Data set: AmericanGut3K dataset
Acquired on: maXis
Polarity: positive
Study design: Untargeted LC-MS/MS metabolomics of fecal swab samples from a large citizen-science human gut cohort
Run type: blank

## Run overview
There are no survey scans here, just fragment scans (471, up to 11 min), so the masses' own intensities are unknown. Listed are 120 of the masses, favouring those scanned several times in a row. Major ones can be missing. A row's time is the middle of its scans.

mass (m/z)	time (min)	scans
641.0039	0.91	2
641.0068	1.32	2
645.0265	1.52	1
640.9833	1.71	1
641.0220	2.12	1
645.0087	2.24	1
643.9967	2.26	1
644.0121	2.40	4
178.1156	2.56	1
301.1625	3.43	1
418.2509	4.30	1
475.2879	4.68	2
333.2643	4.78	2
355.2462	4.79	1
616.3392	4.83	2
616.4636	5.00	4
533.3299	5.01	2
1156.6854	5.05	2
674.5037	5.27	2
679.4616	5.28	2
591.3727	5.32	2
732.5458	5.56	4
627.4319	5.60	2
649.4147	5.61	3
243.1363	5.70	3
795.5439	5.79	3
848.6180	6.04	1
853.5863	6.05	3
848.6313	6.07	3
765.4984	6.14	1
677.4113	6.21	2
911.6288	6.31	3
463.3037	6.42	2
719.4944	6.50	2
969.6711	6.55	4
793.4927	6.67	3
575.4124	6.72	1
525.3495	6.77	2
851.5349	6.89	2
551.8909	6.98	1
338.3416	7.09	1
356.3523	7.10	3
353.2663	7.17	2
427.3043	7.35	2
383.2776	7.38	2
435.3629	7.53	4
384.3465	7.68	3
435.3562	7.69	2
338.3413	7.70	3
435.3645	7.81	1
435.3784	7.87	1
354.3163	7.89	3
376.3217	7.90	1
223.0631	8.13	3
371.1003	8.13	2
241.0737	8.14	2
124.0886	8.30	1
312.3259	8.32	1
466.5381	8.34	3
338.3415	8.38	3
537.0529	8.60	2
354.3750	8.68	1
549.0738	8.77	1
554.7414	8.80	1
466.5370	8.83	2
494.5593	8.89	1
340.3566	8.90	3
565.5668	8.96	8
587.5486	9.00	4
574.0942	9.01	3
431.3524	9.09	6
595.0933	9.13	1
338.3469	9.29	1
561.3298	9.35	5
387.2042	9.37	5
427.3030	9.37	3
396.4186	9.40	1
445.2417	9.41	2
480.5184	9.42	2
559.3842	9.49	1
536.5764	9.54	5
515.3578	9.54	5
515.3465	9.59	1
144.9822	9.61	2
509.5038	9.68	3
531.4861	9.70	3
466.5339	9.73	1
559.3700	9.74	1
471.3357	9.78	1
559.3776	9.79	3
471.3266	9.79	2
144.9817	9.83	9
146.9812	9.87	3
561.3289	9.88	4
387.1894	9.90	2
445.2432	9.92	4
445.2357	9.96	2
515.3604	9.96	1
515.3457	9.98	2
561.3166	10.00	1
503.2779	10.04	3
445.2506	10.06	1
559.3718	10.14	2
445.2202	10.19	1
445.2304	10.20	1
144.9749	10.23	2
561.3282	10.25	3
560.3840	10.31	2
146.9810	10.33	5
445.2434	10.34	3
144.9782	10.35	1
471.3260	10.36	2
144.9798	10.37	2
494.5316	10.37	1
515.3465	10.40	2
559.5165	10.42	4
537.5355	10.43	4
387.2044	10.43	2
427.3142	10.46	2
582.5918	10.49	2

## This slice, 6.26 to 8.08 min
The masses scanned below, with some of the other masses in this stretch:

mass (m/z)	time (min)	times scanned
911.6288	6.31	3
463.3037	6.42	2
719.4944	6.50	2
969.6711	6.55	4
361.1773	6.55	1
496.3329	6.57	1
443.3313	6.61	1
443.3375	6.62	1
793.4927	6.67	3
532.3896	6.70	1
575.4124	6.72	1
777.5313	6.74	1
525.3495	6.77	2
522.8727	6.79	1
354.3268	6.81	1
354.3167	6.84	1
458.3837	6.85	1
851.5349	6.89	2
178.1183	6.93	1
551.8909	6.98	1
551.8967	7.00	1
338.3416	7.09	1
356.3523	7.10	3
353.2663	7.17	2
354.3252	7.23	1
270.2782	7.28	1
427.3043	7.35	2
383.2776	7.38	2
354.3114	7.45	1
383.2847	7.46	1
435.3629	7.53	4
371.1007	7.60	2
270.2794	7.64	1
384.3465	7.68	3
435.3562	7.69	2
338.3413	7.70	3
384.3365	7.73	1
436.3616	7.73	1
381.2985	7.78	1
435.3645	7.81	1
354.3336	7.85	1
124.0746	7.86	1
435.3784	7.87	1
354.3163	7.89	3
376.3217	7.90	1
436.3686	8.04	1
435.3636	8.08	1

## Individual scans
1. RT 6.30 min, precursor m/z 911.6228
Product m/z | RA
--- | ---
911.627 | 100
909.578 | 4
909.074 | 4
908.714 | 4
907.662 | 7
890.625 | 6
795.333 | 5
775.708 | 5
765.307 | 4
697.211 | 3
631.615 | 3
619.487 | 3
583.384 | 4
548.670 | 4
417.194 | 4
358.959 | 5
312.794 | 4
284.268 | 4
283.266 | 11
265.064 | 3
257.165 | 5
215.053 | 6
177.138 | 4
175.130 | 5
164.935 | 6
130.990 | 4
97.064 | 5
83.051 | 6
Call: Tentative composition C45H92NaO16+. This ion alone may not settle the call.

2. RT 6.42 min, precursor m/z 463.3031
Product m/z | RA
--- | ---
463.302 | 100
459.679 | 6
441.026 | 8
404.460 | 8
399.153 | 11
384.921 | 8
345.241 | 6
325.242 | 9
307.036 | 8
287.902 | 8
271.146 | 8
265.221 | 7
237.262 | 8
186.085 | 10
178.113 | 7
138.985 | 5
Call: Tentative composition C25H44NaO6+. This ion alone may not settle the call.

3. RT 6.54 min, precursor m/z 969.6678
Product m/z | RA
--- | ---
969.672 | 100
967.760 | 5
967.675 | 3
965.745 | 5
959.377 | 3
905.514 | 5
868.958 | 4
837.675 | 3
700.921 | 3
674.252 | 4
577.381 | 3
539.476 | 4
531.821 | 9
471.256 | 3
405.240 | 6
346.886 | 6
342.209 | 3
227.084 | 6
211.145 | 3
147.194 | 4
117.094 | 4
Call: The ion is C48H98NaO17+. This ion alone may not settle the call.

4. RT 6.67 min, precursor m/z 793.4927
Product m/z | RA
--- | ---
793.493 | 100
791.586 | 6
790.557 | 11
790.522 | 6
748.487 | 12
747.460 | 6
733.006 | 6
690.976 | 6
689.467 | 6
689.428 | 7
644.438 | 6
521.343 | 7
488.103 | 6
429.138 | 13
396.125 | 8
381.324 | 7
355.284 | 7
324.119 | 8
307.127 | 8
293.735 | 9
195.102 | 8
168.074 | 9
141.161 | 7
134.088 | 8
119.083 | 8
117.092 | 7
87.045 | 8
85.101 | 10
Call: The ion is C38H74NaO15+. This ion alone may not settle the call.

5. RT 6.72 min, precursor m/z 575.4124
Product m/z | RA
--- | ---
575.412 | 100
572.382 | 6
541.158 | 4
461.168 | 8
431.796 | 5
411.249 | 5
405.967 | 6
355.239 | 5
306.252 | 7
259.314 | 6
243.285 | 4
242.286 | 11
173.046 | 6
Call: Tentative composition C29H60NaO9+. This ion alone may not settle the call.

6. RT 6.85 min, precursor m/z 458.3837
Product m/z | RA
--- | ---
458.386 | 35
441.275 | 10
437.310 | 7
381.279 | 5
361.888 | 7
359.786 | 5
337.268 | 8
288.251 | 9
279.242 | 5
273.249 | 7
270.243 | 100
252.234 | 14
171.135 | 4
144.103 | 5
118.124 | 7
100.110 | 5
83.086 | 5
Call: Tentative composition C26H52NO5+. Confidence 0.89.

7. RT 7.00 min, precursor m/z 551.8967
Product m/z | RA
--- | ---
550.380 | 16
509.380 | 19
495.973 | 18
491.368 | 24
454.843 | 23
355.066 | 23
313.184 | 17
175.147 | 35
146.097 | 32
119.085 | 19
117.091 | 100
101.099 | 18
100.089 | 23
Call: Small ions: 146.097 C10H12N+, 119.085 C9H11+. Formula: undetermined. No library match.

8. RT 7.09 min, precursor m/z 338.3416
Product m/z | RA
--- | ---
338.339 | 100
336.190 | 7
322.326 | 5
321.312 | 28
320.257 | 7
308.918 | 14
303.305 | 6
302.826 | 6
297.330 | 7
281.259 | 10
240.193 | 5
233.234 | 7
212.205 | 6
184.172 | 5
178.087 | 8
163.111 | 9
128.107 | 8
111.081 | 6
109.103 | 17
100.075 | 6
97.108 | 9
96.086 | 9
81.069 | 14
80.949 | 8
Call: Mass differences fit H2O + NH3 to 303.305. Ion C22H44NO+, likely [M+H]+ of C22H43NO; structure open.

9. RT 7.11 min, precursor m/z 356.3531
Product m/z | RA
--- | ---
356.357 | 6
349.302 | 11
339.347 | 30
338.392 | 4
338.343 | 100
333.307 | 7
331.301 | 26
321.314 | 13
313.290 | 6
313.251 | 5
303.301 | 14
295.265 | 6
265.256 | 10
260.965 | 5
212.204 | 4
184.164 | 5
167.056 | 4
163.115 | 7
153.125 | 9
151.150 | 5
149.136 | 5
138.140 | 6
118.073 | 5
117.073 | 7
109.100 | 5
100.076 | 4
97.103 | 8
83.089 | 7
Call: Mass differences fit H2O to 338.343. The ion is C22H46NO2+.

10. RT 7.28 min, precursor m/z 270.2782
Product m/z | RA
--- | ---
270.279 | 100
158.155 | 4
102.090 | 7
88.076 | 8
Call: Tentative composition C17H36NO+. This scan alone may not settle the call.

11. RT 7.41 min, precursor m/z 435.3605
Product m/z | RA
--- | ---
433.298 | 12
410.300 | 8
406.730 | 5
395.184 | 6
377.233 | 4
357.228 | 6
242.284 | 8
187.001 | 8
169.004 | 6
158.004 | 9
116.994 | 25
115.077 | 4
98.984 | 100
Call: [M+H]+ of C24H51O4P; best candidate, uncertain: Tris(2-ethylhexyl)phosphate, CCCCC(CC)COP(=O)(OCC(CC)CCCC)OCC(CC)CCCC. Confidence 0.65. Likely class: Organic phosphoric acids and derivatives.
Chance of each structure for C24H51O4P [M+H]+:
Tris(2-ethylhexyl)phosphate, CCCCC(CC)COP(=O)(OCC(CC)CCCC)OCC(CC)CCCC, p=0.65
dodecyl dihexyl phosphate, CCCCCCCCCCCCOP(=O)(OCCCCCC)OCCCCCC, p=0.05
something else, p=0.30

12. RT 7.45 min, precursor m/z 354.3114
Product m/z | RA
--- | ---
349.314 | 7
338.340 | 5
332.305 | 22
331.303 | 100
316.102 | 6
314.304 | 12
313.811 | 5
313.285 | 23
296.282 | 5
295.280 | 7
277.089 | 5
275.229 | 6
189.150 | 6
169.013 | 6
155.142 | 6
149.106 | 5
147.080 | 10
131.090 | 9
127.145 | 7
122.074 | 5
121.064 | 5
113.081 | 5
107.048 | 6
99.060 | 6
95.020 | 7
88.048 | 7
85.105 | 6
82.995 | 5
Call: Small ions: 149.106 C9H13N2+, 113.081 C4H9N4+. Formula: undetermined. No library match.

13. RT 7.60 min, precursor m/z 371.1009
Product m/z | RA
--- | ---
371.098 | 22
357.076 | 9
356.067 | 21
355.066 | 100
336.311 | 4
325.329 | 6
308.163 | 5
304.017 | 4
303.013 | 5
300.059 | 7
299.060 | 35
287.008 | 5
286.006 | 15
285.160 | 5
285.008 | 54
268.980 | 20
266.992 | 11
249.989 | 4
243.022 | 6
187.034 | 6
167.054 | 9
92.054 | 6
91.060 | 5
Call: Reads as siloxane background ion. Confidence 0.95.

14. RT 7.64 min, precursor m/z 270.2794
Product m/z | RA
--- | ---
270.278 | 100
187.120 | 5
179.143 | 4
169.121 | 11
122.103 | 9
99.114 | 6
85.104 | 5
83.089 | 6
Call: Tentative composition C17H36NO+.

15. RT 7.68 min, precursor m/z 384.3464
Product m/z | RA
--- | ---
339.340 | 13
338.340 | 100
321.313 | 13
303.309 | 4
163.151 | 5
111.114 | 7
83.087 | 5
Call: Mass differences fit CH2O2 to 338.340. Ion C23H46NO3+, likely [M+H]+ of C23H45NO3; structure open. This scan alone may not settle the call. Confidence 0.74.

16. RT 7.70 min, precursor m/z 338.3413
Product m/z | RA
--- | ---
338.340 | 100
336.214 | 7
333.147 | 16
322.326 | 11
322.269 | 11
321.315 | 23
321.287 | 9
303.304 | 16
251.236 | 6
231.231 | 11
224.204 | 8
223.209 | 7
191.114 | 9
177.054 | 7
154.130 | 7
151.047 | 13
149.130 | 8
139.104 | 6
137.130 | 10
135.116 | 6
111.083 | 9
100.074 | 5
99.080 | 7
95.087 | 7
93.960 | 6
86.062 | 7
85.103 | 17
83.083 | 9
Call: Mass differences fit NH3 to 321.315, H2O + NH3 to 303.304. The ion is C22H44NO+.

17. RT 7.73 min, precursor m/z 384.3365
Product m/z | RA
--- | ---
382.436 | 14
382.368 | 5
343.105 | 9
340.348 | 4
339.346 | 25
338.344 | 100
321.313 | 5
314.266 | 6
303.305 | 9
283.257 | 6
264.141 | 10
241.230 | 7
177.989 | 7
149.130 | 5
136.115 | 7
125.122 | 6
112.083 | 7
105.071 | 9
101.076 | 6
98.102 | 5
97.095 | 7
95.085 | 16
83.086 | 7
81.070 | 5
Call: Small ions: 105.071 C8H9+, 95.085 C7H11+, 83.086 C6H11+, 81.070 C6H9+. Formula: undetermined. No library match.

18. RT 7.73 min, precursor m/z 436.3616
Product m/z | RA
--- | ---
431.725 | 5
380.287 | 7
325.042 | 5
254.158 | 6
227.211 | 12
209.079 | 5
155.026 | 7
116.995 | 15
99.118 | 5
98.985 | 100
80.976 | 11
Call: Tentative composition C24H52O4P+. The selected precursor is its M+1 isotope peak. Confidence 0.68.

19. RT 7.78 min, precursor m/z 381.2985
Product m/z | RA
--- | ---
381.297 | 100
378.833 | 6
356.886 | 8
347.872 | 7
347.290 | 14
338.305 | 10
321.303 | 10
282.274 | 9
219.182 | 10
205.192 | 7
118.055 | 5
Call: Tentative composition C23H41O4+. This scan alone may not settle the call.

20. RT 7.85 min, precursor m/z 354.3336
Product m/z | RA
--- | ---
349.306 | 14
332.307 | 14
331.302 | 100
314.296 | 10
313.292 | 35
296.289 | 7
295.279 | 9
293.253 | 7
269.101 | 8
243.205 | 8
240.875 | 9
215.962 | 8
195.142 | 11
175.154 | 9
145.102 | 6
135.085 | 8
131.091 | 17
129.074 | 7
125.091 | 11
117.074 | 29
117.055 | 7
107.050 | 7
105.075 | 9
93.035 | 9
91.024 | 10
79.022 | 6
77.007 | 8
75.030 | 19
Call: Small ions: 145.102 C11H13+, 117.055 C5H9O3+. Formula: undetermined. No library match.

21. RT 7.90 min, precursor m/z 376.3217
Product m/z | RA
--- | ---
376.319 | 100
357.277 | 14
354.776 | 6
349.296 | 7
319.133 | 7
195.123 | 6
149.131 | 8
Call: Tentative composition C24H42NO2+.

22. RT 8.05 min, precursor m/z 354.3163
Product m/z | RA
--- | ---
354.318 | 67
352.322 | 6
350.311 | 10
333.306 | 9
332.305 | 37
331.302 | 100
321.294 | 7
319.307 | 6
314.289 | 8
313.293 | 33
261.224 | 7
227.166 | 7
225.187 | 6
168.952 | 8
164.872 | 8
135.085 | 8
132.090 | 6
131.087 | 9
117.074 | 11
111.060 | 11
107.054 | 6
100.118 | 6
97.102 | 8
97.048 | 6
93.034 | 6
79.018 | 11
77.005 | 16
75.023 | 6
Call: Small ions: 93.034 C6H5O+, 79.018 C5H3O+. Formula: undetermined. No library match.

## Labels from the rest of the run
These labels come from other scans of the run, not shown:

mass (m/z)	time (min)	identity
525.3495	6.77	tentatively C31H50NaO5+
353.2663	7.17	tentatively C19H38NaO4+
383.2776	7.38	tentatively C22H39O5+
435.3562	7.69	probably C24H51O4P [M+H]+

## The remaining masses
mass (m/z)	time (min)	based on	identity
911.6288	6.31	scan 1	tentatively C45H92NaO16+
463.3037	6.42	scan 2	tentatively C25H44NaO6+
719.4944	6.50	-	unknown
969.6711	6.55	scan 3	probably C48H98NaO17+
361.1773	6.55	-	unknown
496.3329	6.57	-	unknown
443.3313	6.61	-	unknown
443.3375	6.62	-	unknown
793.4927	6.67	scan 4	probably C38H74NaO15+
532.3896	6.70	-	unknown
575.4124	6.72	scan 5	tentatively C29H60NaO9+
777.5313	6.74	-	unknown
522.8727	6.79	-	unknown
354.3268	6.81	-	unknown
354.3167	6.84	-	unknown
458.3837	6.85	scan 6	tentatively C26H52NO5+
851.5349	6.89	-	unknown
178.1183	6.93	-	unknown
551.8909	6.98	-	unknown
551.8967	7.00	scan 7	unknown
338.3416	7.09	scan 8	probably C22H43NO [M+H]+
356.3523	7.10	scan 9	probably C22H46NO2+
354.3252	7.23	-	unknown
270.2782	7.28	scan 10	tentatively C17H36NO+
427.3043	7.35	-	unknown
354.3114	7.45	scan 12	unknown
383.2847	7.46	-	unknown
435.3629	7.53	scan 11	tentatively Tris(2-ethylhexyl)phosphate, C24H51O4P [M+H]+, usually a lab contaminant
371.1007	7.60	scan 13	probably a siloxane background ion
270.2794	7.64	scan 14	tentatively C17H36NO+
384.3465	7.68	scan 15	probably C23H45NO3 [M+H]+
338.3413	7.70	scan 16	probably C22H44NO+
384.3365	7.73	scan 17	unknown
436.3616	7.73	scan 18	perhaps an isotope peak of C24H52O4P+
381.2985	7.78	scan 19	tentatively C23H41O4+
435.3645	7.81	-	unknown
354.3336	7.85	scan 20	unknown
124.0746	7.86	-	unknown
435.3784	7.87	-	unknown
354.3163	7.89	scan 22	unknown
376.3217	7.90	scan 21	tentatively C24H42NO2+
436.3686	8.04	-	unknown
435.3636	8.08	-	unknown